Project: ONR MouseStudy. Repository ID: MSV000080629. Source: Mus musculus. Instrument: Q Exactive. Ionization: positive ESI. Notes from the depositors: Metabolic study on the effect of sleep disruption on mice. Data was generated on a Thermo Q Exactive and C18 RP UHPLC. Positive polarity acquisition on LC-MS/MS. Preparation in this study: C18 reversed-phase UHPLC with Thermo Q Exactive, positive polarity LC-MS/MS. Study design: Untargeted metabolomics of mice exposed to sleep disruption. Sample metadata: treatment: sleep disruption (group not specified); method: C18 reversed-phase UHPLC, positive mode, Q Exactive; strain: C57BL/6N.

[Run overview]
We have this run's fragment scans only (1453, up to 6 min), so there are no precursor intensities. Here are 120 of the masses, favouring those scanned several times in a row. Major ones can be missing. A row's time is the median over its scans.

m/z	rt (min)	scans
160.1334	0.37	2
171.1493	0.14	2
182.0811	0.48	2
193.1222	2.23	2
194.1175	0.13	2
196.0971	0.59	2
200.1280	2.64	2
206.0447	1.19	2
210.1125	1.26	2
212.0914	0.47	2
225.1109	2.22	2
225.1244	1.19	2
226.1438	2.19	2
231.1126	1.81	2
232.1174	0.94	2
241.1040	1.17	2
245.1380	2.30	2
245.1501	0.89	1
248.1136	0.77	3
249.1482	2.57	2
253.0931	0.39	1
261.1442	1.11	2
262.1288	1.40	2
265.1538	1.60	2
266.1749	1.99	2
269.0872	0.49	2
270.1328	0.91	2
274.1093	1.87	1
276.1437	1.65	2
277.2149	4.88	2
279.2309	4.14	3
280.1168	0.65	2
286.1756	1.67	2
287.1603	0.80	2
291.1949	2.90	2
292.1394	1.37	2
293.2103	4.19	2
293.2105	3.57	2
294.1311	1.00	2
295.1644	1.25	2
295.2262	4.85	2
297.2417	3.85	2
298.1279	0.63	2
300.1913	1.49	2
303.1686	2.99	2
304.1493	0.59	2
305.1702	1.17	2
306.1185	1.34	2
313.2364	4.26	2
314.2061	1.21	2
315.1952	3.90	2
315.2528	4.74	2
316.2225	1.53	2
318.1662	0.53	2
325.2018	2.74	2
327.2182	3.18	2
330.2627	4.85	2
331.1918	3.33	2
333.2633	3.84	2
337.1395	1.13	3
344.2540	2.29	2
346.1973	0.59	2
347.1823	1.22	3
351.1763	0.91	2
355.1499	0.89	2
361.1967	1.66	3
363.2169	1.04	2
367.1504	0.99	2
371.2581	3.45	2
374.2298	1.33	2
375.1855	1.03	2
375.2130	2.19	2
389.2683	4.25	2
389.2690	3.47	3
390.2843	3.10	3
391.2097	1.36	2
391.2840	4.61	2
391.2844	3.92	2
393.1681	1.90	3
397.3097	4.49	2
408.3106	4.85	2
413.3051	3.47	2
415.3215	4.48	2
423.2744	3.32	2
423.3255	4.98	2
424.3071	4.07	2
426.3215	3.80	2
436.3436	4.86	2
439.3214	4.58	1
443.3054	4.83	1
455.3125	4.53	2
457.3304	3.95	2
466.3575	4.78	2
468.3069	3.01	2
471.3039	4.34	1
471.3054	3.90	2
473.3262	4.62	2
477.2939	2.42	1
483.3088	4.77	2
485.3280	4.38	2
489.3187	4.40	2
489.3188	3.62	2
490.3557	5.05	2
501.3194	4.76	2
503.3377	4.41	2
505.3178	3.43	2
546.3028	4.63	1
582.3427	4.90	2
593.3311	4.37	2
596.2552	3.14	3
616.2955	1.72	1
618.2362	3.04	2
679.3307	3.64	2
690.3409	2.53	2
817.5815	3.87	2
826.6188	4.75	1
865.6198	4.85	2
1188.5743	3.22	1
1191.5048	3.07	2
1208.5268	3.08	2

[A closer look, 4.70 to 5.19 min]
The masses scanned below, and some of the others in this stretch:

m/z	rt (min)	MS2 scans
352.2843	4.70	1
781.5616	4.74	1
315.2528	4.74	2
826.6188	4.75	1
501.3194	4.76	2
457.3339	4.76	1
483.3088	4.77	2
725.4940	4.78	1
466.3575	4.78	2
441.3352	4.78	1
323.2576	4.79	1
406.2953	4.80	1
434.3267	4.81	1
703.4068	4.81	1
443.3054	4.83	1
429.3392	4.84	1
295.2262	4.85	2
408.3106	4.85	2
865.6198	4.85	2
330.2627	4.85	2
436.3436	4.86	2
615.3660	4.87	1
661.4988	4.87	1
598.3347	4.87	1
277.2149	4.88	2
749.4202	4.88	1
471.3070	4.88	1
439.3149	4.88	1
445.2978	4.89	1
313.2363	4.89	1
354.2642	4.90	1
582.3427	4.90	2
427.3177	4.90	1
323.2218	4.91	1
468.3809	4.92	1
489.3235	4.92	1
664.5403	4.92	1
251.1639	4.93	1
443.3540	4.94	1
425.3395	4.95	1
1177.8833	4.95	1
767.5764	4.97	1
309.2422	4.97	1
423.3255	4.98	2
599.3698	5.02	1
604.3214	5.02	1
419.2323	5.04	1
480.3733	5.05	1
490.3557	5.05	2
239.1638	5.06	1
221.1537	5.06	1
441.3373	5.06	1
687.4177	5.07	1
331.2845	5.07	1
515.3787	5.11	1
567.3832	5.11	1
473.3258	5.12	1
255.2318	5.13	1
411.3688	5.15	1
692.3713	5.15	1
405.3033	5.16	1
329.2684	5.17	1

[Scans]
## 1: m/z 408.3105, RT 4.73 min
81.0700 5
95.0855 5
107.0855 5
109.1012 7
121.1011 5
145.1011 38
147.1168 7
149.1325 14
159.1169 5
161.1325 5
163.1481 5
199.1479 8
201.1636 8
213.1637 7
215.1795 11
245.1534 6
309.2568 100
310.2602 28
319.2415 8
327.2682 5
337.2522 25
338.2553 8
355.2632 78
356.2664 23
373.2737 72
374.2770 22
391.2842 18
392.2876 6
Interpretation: Formula C24H38O4, ion [M+NH4]+. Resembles 12-Ketolithocholic acid (CC(CCC(=O)O)C1CCC2C3CCC4CC(O)CCC4(C)C3CC(=O)C12C) but not peak for peak; possibly an isomer.
Peak formulas, by exact mass:
  m/z 391.2842 C24H39O4+ loss of NH3
  m/z 373.2737 C24H37O3+ loss of H2O + NH3
  m/z 355.2632 C24H35O2+ loss of 2 H2O + NH3
  m/z 337.2522 C24H33O+
  m/z 309.2568 C23H33+
  m/z 215.1795 C16H23+
  m/z 213.1637 C16H21+
  m/z 201.1636 C15H21+
  m/z 199.1479 C15H19+
  m/z 163.1481 C12H19+
  m/z 161.1325 C12H17+
  m/z 159.1169 C12H15+
  m/z 149.1325 C11H17+
  m/z 145.1011 C11H13+
  m/z 109.1012 C8H13+
  m/z 107.0855 C8H11+
  m/z 95.0855 C7H11+
  m/z 81.0700 C6H9+

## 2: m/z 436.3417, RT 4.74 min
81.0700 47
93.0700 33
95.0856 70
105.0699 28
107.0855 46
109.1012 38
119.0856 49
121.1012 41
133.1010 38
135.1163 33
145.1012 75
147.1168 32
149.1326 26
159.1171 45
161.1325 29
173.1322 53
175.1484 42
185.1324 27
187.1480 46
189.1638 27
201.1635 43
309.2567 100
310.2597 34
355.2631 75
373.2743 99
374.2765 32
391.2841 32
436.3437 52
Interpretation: The ion is C26H46NO4+. Estimated probability 0.91.
Peak formulas, by exact mass:
  m/z 436.3437 precursor
  m/z 391.2841 C24H39O4+ loss of C2H7N
  m/z 373.2743 C24H37O3+
  m/z 355.2631 C24H35O2+
  m/z 309.2567 C23H33+
  m/z 201.1635 C15H21+
  m/z 189.1638 C14H21+
  m/z 187.1480 C14H19+
  m/z 185.1324 C14H17+
  m/z 175.1484 C13H19+
  m/z 173.1322 C13H17+
  m/z 161.1325 C12H17+
  m/z 159.1171 C12H15+
  m/z 149.1326 C11H17+
  m/z 145.1012 C11H13+
  m/z 135.1163 C10H15+
  m/z 119.0856 C9H11+
  m/z 109.1012 C8H13+
  m/z 107.0855 C8H11+
  m/z 105.0699 C8H9+
  m/z 95.0856 C7H11+
  m/z 93.0700 C7H9+
  m/z 81.0700 C6H9+

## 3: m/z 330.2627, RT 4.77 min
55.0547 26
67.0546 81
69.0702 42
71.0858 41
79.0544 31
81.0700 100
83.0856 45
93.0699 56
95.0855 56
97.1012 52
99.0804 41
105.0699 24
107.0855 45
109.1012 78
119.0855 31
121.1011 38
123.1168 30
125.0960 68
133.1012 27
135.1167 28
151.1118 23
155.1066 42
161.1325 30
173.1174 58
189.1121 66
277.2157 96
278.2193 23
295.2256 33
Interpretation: Likely formula C18H32O4 ([M+NH4]+, ion C18H36NO4+). Estimated probability 0.98.
Peak formulas, by exact mass:
  m/z 295.2256 C18H31O3+ loss of H2O + NH3
  m/z 277.2157 C18H29O2+ loss of 2 H2O + NH3
  m/z 189.1121 C9H17O4+
  m/z 173.1174 C9H17O3+
  m/z 161.1325 C12H17+
  m/z 155.1066 C9H15O2+
  m/z 151.1118 C10H15O+
  m/z 135.1167 C10H15+
  m/z 125.0960 C8H13O+
  m/z 123.1168 C9H15+
  m/z 119.0855 C9H11+
  m/z 109.1012 C8H13+
  m/z 107.0855 C8H11+
  m/z 105.0699 C8H9+
  m/z 99.0804 C6H11O+
  m/z 97.1012 C7H13+
  m/z 95.0855 C7H11+
  m/z 93.0699 C7H9+
  m/z 83.0856 C6H11+
  m/z 81.0700 C6H9+
  m/z 79.0544 C6H7+
  m/z 71.0858 C5H11+
  m/z 69.0702 C5H9+
  m/z 67.0546 C5H7+
  m/z 55.0547 C4H7+

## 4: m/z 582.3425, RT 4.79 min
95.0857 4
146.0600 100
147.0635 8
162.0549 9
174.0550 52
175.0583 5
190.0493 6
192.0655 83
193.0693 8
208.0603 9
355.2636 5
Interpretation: Likely formula C34H47NO7 ([M+H]+, ion C34H48NO7+). Estimated probability 0.95.
Peak formulas, by exact mass:
  m/z 355.2636 C24H35O2+
  m/z 208.0603 C10H10NO4+
  m/z 192.0655 C10H10NO3+
  m/z 190.0493 C10H8NO3+
  m/z 174.0550 C10H8NO2+
  m/z 162.0549 C9H8NO2+
  m/z 146.0600 C9H8NO+
  m/z 95.0857 C7H11+
Ranked candidates for C34H47NO7 [M+H]+:
  CC(CCC(=O)O)C1CCC2C3C(O)CC4CC(OC(=O)CC5C(=O)Nc6ccccc65)CCC4(C)C3CC(O)C12C (in silico), p=17%
  other, p=83%

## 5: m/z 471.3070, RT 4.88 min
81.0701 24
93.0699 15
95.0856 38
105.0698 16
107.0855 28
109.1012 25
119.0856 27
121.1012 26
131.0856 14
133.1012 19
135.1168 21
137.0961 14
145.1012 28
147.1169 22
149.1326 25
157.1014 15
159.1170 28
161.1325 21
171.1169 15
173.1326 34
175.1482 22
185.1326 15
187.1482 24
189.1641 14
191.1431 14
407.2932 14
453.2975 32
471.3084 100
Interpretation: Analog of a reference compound (CC1(C(=O)O)CCC2(C)CCC3(C)C(=C2C1)CC(=O)C1C2(C)CCC(=O)C(C)(C)C2CCC13C); mass difference +1.9793, +O -CH2. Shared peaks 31, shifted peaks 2. Ion C29H43O5+, neutral C29H42O5. The scaffold is a hypothesis.
Peak formulas, by exact mass:
  m/z 471.3084 precursor
  m/z 453.2975 C29H41O4+ loss of H2O
  m/z 191.1431 C13H19O+
  m/z 189.1641 C14H21+
  m/z 187.1482 C14H19+
  m/z 175.1482 C13H19+
  m/z 173.1326 C13H17+
  m/z 171.1169 C13H15+
  m/z 161.1325 C12H17+
  m/z 159.1170 C12H15+
  m/z 157.1014 C12H13+
  m/z 149.1326 C11H17+
  m/z 145.1012 C11H13+
  m/z 137.0961 C9H13O+
  m/z 135.1168 C10H15+
  m/z 131.0856 C10H11+
  m/z 119.0856 C9H11+
  m/z 109.1012 C8H13+
  m/z 107.0855 C8H11+
  m/z 105.0698 C8H9+
  m/z 95.0856 C7H11+
  m/z 93.0699 C7H9+
  m/z 81.0701 C6H9+

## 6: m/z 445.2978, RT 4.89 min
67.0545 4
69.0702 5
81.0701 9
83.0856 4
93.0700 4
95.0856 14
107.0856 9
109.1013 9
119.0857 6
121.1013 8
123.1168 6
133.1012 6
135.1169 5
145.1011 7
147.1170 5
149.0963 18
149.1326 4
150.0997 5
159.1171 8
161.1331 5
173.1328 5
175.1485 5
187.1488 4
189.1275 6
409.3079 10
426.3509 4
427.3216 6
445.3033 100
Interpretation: Small ions: 173.1328 C13H17+, 161.1331 C12H17+, 159.1171 C12H15+, 149.1326 C11H17+, 145.1011 C11H13+, 135.1169 C10H15+, 123.1168 C9H15+, 119.0857 C9H11+, 109.1013 C8H13+, 107.0856 C8H11+, 95.0856 C7H11+, 93.0700 C7H9+, 83.0856 C6H11+, 81.0701 C6H9+, 69.0702 C5H9+, 67.0545 C5H7+. No formula scored well. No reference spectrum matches.

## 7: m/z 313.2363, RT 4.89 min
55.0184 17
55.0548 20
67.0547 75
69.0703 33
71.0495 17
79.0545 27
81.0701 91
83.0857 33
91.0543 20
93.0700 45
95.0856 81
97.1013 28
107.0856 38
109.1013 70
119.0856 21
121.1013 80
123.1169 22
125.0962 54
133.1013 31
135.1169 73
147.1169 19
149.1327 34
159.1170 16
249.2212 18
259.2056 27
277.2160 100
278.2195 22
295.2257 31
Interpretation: Appears at about the same time as scan 3, and the two masses fit one molecule, C18H32O4, as [M+NH4]+ there and [M+H]+ here. That would make the ion C18H33O4+.
Peak formulas, by exact mass:
  m/z 295.2257 C18H31O3+ loss of H2O
  m/z 277.2160 C18H29O2+ loss of 2 H2O
  m/z 259.2056 C18H27O+ loss of 3 H2O
  m/z 159.1170 C12H15+
  m/z 149.1327 C11H17+
  m/z 135.1169 C10H15+
  m/z 125.0962 C8H13O+
  m/z 123.1169 C9H15+
  m/z 119.0856 C9H11+
  m/z 109.1013 C8H13+
  m/z 107.0856 C8H11+
  m/z 97.1013 C7H13+
  m/z 95.0856 C7H11+
  m/z 93.0700 C7H9+
  m/z 91.0543 C7H7+
  m/z 83.0857 C6H11+
  m/z 81.0701 C6H9+
  m/z 79.0545 C6H7+
  m/z 71.0495 C4H7O+
  m/z 69.0703 C5H9+
  m/z 67.0547 C5H7+
  m/z 55.0548 C4H7+
  m/z 55.0184 C3H3O+

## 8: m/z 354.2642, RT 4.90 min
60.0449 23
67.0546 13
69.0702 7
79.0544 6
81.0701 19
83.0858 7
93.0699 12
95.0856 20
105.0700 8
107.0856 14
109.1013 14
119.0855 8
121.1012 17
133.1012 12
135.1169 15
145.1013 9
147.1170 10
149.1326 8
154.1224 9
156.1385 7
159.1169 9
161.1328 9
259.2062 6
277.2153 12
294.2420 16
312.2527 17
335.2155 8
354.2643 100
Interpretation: The ion is C20H36NO4+. Estimated probability 1.00.
Peak formulas, by exact mass:
  m/z 354.2643 precursor
  m/z 312.2527 C18H34NO3+ loss of C2H2O
  m/z 294.2420 C18H32NO2+ loss of C2H4O2
  m/z 277.2153 C18H29O2+ loss of C2H7NO2
  m/z 259.2062 C18H27O+
  m/z 161.1328 C12H17+
  m/z 159.1169 C12H15+
  m/z 156.1385 C9H18NO+
  m/z 154.1224 C9H16NO+
  m/z 149.1326 C11H17+
  m/z 145.1013 C11H13+
  m/z 135.1169 C10H15+
  m/z 119.0855 C9H11+
  m/z 109.1013 C8H13+
  m/z 107.0856 C8H11+
  m/z 105.0700 C8H9+
  m/z 95.0856 C7H11+
  m/z 93.0699 C7H9+
  m/z 83.0858 C6H11+
  m/z 81.0701 C6H9+
  m/z 79.0544 C6H7+
  m/z 69.0702 C5H9+
  m/z 67.0546 C5H7+
  m/z 60.0449 C2H6NO+

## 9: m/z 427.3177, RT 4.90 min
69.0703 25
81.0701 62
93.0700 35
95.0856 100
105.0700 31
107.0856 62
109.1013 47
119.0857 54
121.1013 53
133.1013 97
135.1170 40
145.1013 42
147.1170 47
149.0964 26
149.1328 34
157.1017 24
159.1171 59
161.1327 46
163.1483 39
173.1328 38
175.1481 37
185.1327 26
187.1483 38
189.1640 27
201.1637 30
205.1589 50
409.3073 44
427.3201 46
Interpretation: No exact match. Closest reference: Asiatic Acid, CC1CCC2(C(=O)O)CCC3(C)C(=CCC4C5(C)CC(O)C(O)C(C)(CO)C5CCC43C)C2C1C ([M+H-H2O]+ 471.3469), shifted by -44.0262 (-C2H4O). 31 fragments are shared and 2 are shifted. Ion formula C28H43O3+. The scaffold is a hypothesis.
Peak formulas, by exact mass:
  m/z 427.3201 precursor
  m/z 409.3073 C28H41O2+ loss of H2O
  m/z 205.1589 C14H21O+
  m/z 201.1637 C15H21+
  m/z 189.1640 C14H21+
  m/z 187.1483 C14H19+
  m/z 175.1481 C13H19+
  m/z 173.1328 C13H17+
  m/z 163.1483 C12H19+
  m/z 161.1327 C12H17+
  m/z 159.1171 C12H15+
  m/z 157.1017 C12H13+
  m/z 149.1328 C11H17+
  m/z 145.1013 C11H13+
  m/z 135.1170 C10H15+
  m/z 119.0857 C9H11+
  m/z 109.1013 C8H13+
  m/z 107.0856 C8H11+
  m/z 105.0700 C8H9+
  m/z 95.0856 C7H11+
  m/z 93.0700 C7H9+
  m/z 81.0701 C6H9+
  m/z 69.0703 C5H9+

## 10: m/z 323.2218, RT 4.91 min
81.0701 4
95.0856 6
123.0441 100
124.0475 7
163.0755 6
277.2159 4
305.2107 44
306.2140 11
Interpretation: The ion is C19H31O4+. Estimated probability 1.00.
Peak formulas, by exact mass:
  m/z 305.2107 C19H29O3+ loss of H2O
  m/z 277.2159 C18H29O2+ loss of CH2O2
  m/z 163.0755 C10H11O2+
  m/z 123.0441 C7H7O2+
  m/z 95.0856 C7H11+
  m/z 81.0701 C6H9+

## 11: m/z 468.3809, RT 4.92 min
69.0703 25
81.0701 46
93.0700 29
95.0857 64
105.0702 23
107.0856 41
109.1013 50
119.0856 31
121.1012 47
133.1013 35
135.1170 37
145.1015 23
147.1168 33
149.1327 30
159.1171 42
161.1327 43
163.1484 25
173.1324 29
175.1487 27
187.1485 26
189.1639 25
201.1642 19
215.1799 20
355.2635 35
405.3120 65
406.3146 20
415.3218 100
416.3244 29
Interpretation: Ion formula probably C31H50NO2+. Another ion of the same compound would help confirm this. Estimated probability 0.64.
Peak formulas, by exact mass:
  m/z 355.2635 C24H35O2+
  m/z 215.1799 C16H23+
  m/z 201.1642 C15H21+
  m/z 189.1639 C14H21+
  m/z 187.1485 C14H19+
  m/z 175.1487 C13H19+
  m/z 173.1324 C13H17+
  m/z 163.1484 C12H19+
  m/z 161.1327 C12H17+
  m/z 159.1171 C12H15+
  m/z 149.1327 C11H17+
  m/z 145.1015 C11H13+
  m/z 135.1170 C10H15+
  m/z 119.0856 C9H11+
  m/z 109.1013 C8H13+
  m/z 107.0856 C8H11+
  m/z 105.0702 C8H9+
  m/z 95.0857 C7H11+
  m/z 93.0700 C7H9+
  m/z 81.0701 C6H9+
  m/z 69.0703 C5H9+

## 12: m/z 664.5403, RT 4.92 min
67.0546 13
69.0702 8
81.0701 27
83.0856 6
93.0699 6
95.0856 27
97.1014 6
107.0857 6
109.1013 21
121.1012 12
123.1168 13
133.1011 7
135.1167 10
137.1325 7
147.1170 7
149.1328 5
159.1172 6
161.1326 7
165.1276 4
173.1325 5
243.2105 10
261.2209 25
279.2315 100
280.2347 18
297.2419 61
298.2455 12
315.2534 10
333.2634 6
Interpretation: Likely formula C36H70O9 ([M+NH4]+, ion C36H74NO9+). Estimated probability 0.94. Likely class: Fatty Acyls.
Peak formulas, by exact mass:
  m/z 333.2634 C18H37O5+
  m/z 315.2534 C18H35O4+
  m/z 297.2419 C18H33O3+
  m/z 279.2315 C18H31O2+
  m/z 261.2209 C18H29O+
  m/z 243.2105 C18H27+
  m/z 173.1325 C13H17+
  m/z 165.1276 C11H17O+
  m/z 161.1326 C12H17+
  m/z 159.1172 C12H15+
  m/z 149.1328 C11H17+
  m/z 137.1325 C10H17+
  m/z 135.1167 C10H15+
  m/z 123.1168 C9H15+
  m/z 109.1013 C8H13+
  m/z 107.0857 C8H11+
  m/z 97.1014 C7H13+
  m/z 95.0856 C7H11+
  m/z 93.0699 C7H9+
  m/z 83.0856 C6H11+
  m/z 81.0701 C6H9+
  m/z 69.0702 C5H9+
  m/z 67.0546 C5H7+

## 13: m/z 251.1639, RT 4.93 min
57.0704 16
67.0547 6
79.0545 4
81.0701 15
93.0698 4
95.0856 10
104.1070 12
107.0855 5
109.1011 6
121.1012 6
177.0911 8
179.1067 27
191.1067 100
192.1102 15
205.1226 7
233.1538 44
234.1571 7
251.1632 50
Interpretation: The ion is C15H23O3+. Estimated probability 1.00.
Peak formulas, by exact mass:
  m/z 251.1632 precursor
  m/z 233.1538 C15H21O2+ loss of H2O
  m/z 205.1226 C13H17O2+ loss of C2H6O
  m/z 191.1067 C12H15O2+ loss of C3H8O
  m/z 179.1067 C11H15O2+ loss of C4H8O
  m/z 177.0911 C11H13O2+ loss of C4H10O
  m/z 109.1011 C8H13+
  m/z 107.0855 C8H11+
  m/z 95.0856 C7H11+
  m/z 93.0698 C7H9+
  m/z 81.0701 C6H9+
  m/z 79.0545 C6H7+
  m/z 67.0547 C5H7+
  m/z 57.0704 C4H9+

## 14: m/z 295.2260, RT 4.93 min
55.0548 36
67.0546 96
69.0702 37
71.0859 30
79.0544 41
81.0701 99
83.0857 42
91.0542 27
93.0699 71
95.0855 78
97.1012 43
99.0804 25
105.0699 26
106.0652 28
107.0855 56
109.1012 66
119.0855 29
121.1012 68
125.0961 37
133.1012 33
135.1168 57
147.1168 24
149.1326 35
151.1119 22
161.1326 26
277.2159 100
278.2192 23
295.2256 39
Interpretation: Appears at about the same time as scan 3, and together they fit one molecule, C18H32O4, as [M+NH4]+ there and [M+H-H2O]+ here. So this ion is probably C18H31O3+.
Peak formulas, by exact mass:
  m/z 295.2256 precursor
  m/z 277.2159 C18H29O2+ loss of H2O
  m/z 161.1326 C12H17+
  m/z 151.1119 C10H15O+
  m/z 149.1326 C11H17+
  m/z 135.1168 C10H15+
  m/z 125.0961 C8H13O+
  m/z 119.0855 C9H11+
  m/z 109.1012 C8H13+
  m/z 107.0855 C8H11+
  m/z 105.0699 C8H9+
  m/z 99.0804 C6H11O+
  m/z 97.1012 C7H13+
  m/z 95.0855 C7H11+
  m/z 93.0699 C7H9+
  m/z 91.0542 C7H7+
  m/z 83.0857 C6H11+
  m/z 81.0701 C6H9+
  m/z 79.0544 C6H7+
  m/z 71.0859 C5H11+
  m/z 69.0702 C5H9+
  m/z 67.0546 C5H7+
  m/z 55.0548 C4H7+

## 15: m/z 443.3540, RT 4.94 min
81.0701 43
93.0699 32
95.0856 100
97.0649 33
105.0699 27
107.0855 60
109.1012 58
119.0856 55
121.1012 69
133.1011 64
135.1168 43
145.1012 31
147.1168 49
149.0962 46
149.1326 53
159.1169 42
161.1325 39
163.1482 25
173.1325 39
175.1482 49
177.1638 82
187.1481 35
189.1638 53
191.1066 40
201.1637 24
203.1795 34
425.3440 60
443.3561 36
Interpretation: Likely formula C29H46O3 ([M+H]+, ion C29H47O3+). Estimated probability 0.87.
Peak formulas, by exact mass:
  m/z 443.3561 precursor
  m/z 425.3440 C29H45O2+ loss of H2O
  m/z 203.1795 C15H23+
  m/z 201.1637 C15H21+
  m/z 191.1066 C12H15O2+
  m/z 189.1638 C14H21+
  m/z 187.1481 C14H19+
  m/z 177.1638 C13H21+
  m/z 175.1482 C13H19+
  m/z 173.1325 C13H17+
  m/z 163.1482 C12H19+
  m/z 161.1325 C12H17+
  m/z 159.1169 C12H15+
  m/z 149.1326 C11H17+
  m/z 149.0962 C10H13O+
  m/z 145.1012 C11H13+
  m/z 135.1168 C10H15+
  m/z 119.0856 C9H11+
  m/z 109.1012 C8H13+
  m/z 107.0855 C8H11+
  m/z 105.0699 C8H9+
  m/z 97.0649 C6H9O+
  m/z 95.0856 C7H11+
  m/z 93.0699 C7H9+
  m/z 81.0701 C6H9+

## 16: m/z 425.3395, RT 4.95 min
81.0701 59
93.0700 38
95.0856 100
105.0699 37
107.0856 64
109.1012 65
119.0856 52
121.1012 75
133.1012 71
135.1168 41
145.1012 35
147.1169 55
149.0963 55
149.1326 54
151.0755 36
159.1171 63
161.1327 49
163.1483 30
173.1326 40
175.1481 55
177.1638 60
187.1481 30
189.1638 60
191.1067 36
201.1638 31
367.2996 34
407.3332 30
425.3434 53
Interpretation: The ion is C29H45O2+. Estimated probability 1.00.
Peak formulas, by exact mass:
  m/z 425.3434 precursor
  m/z 407.3332 C29H43O+ loss of H2O
  m/z 367.2996 C26H39O+ loss of C3H6O
  m/z 201.1638 C15H21+
  m/z 191.1067 C12H15O2+
  m/z 189.1638 C14H21+
  m/z 187.1481 C14H19+
  m/z 177.1638 C13H21+
  m/z 175.1481 C13H19+
  m/z 173.1326 C13H17+
  m/z 163.1483 C12H19+
  m/z 161.1327 C12H17+
  m/z 159.1171 C12H15+
  m/z 151.0755 C9H11O2+
  m/z 149.1326 C11H17+
  m/z 149.0963 C10H13O+
  m/z 145.1012 C11H13+
  m/z 135.1168 C10H15+
  m/z 119.0856 C9H11+
  m/z 109.1012 C8H13+
  m/z 107.0856 C8H11+
  m/z 105.0699 C8H9+
  m/z 95.0856 C7H11+
  m/z 93.0700 C7H9+
  m/z 81.0701 C6H9+

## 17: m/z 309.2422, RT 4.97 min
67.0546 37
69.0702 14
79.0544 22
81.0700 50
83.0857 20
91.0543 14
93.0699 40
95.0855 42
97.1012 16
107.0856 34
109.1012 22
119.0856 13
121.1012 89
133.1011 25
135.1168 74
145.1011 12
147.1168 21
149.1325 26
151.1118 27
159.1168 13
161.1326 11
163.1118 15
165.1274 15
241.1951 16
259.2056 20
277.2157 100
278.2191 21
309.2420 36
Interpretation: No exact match. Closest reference: FA 18:1;O methyl ester ([M+H-H2O]+ 295.2632), shifted by +13.9793 (+O -H2). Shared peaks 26, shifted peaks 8. Ion formula C19H33O3+. Reads as CH2 oxidized to a carbonyl. The link is tentative.
Peak formulas, by exact mass:
  m/z 309.2420 precursor
  m/z 277.2157 C18H29O2+ loss of CH4O
  m/z 259.2056 C18H27O+
  m/z 165.1274 C11H17O+
  m/z 163.1118 C11H15O+
  m/z 161.1326 C12H17+
  m/z 151.1118 C10H15O+
  m/z 149.1325 C11H17+
  m/z 135.1168 C10H15+
  m/z 119.0856 C9H11+
  m/z 109.1012 C8H13+
  m/z 107.0856 C8H11+
  m/z 97.1012 C7H13+
  m/z 95.0855 C7H11+
  m/z 93.0699 C7H9+
  m/z 91.0543 C7H7+
  m/z 83.0857 C6H11+
  m/z 81.0700 C6H9+
  m/z 79.0544 C6H7+
  m/z 69.0702 C5H9+
  m/z 67.0546 C5H7+

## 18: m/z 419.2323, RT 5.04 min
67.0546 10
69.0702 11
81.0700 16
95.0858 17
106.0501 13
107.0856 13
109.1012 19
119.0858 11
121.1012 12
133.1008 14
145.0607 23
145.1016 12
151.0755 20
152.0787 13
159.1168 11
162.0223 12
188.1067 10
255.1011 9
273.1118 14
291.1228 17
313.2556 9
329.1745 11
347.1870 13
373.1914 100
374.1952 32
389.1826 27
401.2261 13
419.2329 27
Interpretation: Mass differences fit C2H6O to 373.1914. Small ions: 159.1168 C12H15+, 145.1016 C11H13+, 119.0858 C9H11+, 109.1012 C8H13+, 107.0856 C8H11+, 106.0501 C3H8NO3+, 95.0858 C7H11+, 81.0700 C6H9+, 69.0702 C5H9+, 67.0546 C5H7+. No formula scored well. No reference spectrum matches.

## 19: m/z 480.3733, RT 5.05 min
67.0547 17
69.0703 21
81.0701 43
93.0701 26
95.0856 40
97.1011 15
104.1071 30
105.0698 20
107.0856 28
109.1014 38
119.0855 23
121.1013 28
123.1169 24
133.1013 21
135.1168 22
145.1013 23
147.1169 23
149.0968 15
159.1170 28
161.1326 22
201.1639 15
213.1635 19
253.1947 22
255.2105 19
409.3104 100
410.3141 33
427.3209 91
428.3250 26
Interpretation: Small ions: 161.1326 C12H17+, 159.1170 C12H15+, 149.0968 C10H13O+, 145.1013 C11H13+, 135.1168 C10H15+, 123.1169 C9H15+, 119.0855 C9H11+, 109.1014 C8H13+, 107.0856 C8H11+, 105.0698 C8H9+, 104.1071 C5H14NO+, 97.1011 C7H13+, 95.0856 C7H11+, 93.0701 C7H9+, 81.0701 C6H9+, 69.0703 C5H9+, 67.0547 C5H7+. Commonly read as 104.1071 (choline), though other structures fit. No formula scored well. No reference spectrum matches.

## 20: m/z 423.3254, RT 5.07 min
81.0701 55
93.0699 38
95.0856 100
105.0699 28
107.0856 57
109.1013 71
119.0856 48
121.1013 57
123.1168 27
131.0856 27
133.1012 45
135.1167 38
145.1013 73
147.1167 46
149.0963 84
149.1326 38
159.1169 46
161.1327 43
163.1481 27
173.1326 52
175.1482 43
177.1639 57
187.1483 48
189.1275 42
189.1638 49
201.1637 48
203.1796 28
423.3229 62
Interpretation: Small ions: 173.1326 C13H17+, 163.1481 C12H19+, 161.1327 C12H17+, 159.1169 C12H15+, 149.1326 C11H17+, 145.1013 C11H13+, 135.1167 C10H15+, 131.0856 C10H11+, 123.1168 C9H15+, 119.0856 C9H11+, 109.1013 C8H13+, 107.0856 C8H11+, 105.0699 C8H9+, 95.0856 C7H11+, 93.0699 C7H9+, 81.0701 C6H9+. No formula scored well. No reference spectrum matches.

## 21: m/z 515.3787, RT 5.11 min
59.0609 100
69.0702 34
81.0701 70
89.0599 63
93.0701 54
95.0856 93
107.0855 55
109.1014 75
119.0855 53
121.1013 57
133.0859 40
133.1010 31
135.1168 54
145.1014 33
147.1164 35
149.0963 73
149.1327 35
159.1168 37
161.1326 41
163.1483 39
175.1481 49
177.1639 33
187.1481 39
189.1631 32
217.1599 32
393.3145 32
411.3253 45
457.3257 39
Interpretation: Small ions: 163.1483 C12H19+, 161.1326 C12H17+, 159.1168 C12H15+, 149.1327 C11H17+, 145.1014 C11H13+, 135.1168 C10H15+, 119.0855 C9H11+, 109.1014 C8H13+, 107.0855 C8H11+, 95.0856 C7H11+, 93.0701 C7H9+, 89.0599 C4H9O2+, 81.0701 C6H9+, 69.0702 C5H9+, 59.0609 C2H7N2+. Commonly read as 89.0599 (polyethylene glycol unit), though other structures fit. No formula scored well. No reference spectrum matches.

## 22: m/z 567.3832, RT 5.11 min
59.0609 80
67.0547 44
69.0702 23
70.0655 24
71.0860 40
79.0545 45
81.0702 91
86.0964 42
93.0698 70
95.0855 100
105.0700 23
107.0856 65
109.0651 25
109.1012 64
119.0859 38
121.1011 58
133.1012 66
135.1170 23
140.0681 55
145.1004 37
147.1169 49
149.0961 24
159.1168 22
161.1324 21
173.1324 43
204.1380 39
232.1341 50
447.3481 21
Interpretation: Small ions: 173.1324 C13H17+, 161.1324 C12H17+, 159.1168 C12H15+, 135.1170 C10H15+, 119.0859 C9H11+, 109.1012 C8H13+, 107.0856 C8H11+, 105.0700 C8H9+, 95.0855 C7H11+, 93.0698 C7H9+, 86.0964 C5H12N+, 81.0702 C6H9+, 79.0545 C6H7+, 71.0860 C5H11+, 70.0655 C4H8N+, 69.0702 C5H9+, 67.0547 C5H7+, 59.0609 C2H7N2+. Commonly read as 70.0655 (proline immonium), though other structures fit. No formula scored well. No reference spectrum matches.

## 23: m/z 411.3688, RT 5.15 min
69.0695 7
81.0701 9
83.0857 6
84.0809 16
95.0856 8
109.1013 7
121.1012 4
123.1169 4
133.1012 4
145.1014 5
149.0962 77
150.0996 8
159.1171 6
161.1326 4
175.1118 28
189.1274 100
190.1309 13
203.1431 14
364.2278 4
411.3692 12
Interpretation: Small ions: 159.1171 C12H15+, 109.1013 C8H13+, 95.0856 C7H11+, 84.0809 C5H10N+, 83.0857 C6H11+, 81.0701 C6H9+, 69.0695 C5H9+. Commonly read as 84.0809 (lysine or pipecolate immonium), though other structures fit. No formula scored well. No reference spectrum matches.

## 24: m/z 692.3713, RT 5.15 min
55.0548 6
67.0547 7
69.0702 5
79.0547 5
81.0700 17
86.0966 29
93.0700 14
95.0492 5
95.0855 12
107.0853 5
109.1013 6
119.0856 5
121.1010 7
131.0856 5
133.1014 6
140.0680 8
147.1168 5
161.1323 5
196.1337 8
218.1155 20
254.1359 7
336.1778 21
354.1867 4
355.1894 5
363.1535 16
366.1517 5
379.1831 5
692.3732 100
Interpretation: Likely formula C33H55N3O11 ([M+Na]+, ion C33H55N3NaO11+). A better scan would help confirm this. Estimated probability 0.85.
Peak formulas, by exact mass:
  m/z 692.3732 precursor
  m/z 218.1155 C11H17NNaO2+
  m/z 196.1337 C11H18NO2+
  m/z 161.1323 C12H17+
  m/z 140.0680 C5H11NNaO2+
  m/z 131.0856 C10H11+
  m/z 119.0856 C9H11+
  m/z 109.1013 C8H13+
  m/z 107.0853 C8H11+
  m/z 95.0855 C7H11+
  m/z 95.0492 C6H7O+
  m/z 93.0700 C7H9+
  m/z 86.0966 C5H12N+
  m/z 81.0700 C6H9+
  m/z 79.0547 C6H7+
  m/z 69.0702 C5H9+
  m/z 67.0547 C5H7+
  m/z 55.0548 C4H7+
Ranked candidates for C33H55N3O11 [M+Na]+:
  CC(C)C1OC(=O)C(C(C)C)N(C)C(=O)C(C(C)C)OC(=O)C(C(C)C(=O)O)N(C)C(=O)C(C(C)C)OC(=O)C(C(C)C)N(C)C1=O (in silico), p=11%
  CC(C)C1OC(=O)C(C(C)C)N(C)C(=O)C(C(C)C)OC(=O)C(C(C)C)N(C)C(=O)C(C(C)C(=O)O)OC(=O)C(C(C)C)N(C)C1=O (in silico), p=5%
  other, p=84%

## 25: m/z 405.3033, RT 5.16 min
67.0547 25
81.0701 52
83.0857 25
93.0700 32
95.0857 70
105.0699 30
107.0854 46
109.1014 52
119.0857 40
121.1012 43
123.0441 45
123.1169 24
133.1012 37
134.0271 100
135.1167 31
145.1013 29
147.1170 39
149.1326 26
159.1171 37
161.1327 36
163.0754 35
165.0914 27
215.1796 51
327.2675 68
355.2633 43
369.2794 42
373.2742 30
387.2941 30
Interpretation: Mass differences fit H2O to 387.2941. Small ions: 161.1327 C12H17+, 159.1171 C12H15+, 149.1326 C11H17+, 145.1013 C11H13+, 135.1167 C10H15+, 123.1169 C9H15+, 119.0857 C9H11+, 109.1014 C8H13+, 107.0854 C8H11+, 105.0699 C8H9+, 95.0857 C7H11+, 93.0700 C7H9+, 83.0857 C6H11+, 81.0701 C6H9+, 67.0547 C5H7+. No formula scored well. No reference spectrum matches.

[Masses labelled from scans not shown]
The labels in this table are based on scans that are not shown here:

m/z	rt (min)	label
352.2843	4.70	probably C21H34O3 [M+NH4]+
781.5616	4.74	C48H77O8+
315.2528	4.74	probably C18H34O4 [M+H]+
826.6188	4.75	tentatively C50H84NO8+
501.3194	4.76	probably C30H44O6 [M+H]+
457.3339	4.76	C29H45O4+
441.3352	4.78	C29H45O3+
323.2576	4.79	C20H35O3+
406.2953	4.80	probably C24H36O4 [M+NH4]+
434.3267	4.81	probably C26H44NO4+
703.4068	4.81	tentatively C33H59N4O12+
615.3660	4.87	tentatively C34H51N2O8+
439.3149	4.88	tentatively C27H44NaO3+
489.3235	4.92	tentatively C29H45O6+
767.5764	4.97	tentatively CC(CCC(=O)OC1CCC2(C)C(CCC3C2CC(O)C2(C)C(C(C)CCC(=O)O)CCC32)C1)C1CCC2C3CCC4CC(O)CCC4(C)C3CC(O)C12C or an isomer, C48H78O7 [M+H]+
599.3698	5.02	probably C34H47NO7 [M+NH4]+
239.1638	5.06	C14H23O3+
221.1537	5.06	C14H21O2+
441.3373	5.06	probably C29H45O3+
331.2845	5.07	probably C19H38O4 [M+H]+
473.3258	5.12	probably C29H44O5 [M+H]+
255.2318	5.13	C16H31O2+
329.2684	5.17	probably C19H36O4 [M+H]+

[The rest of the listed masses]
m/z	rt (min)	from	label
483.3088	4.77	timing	probably [M+H-H2O]+ of the molecule that gives 501.3194 (C30H44O6)
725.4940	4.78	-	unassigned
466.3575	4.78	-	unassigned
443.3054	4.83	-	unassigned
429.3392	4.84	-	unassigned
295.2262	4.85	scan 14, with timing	probably [M+H-H2O]+ of the molecule that gives 330.2627 (C18H32O4)
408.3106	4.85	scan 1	tentatively 12-Ketolithocholic acid or an isomer, C24H38O4 [M+NH4]+
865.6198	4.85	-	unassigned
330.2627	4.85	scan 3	probably C18H32O4 [M+NH4]+
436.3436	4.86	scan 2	C26H46NO4+
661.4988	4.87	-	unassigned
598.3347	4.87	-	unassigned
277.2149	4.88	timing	probably [M+H-2H2O]+ of the molecule that gives 330.2627 (C18H32O4)
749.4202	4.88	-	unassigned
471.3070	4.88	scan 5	C29H43O5+
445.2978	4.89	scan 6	unassigned
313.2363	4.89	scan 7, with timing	probably [M+H]+ of the molecule that gives 330.2627 (C18H32O4)
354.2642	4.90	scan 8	C20H36NO4+
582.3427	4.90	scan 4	probably C34H47NO7 [M+H]+
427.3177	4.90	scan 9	C28H43O3+
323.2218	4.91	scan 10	C19H31O4+
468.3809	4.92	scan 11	tentatively C31H50NO2+
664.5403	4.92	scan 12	probably C36H70O9 [M+NH4]+
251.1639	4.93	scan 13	C15H23O3+
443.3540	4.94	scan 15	probably C29H46O3 [M+H]+
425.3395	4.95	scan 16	C29H45O2+
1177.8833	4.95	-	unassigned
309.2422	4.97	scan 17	C19H33O3+
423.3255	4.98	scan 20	unassigned
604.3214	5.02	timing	probably [M+Na]+ of the molecule that gives 599.3698 (C34H47NO7)
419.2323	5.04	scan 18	unassigned
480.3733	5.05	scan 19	unassigned
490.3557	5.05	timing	probably [M+NH4]+ of the molecule that gives 473.3258 (C29H44O5)
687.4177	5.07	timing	probably [M+NH4]+ of the molecule that gives 692.3713 (C33H55N3O11)
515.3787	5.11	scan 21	unassigned
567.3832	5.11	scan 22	unassigned
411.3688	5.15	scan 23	unassigned
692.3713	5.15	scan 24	probably C33H55N3O11 [M+Na]+
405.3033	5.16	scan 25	unassigned

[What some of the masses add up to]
- At 4.76 min, 2 masses probably come from one molecule, C30H44O6: 501.3194 [M+H]+ and 483.3088 [M+H-H2O]+.
- At 4.85 min, 4 masses probably come from one molecule, C18H32O4: 330.2627 [M+NH4]+, 313.2363 [M+H]+, 295.2262 [M+H-H2O]+ and 277.2149 [M+H-2H2O]+.
- At 5.02 min, 2 masses probably come from one molecule, C34H47NO7: 599.3698 [M+NH4]+ and 604.3214 [M+Na]+.
- At 5.12 min, 2 masses probably come from one molecule, C29H44O5: 473.3258 [M+H]+ and 490.3557 [M+NH4]+.
- At 5.15 min, 2 masses probably come from one molecule, C33H55N3O11: 692.3713 [M+Na]+ and 687.4177 [M+NH4]+.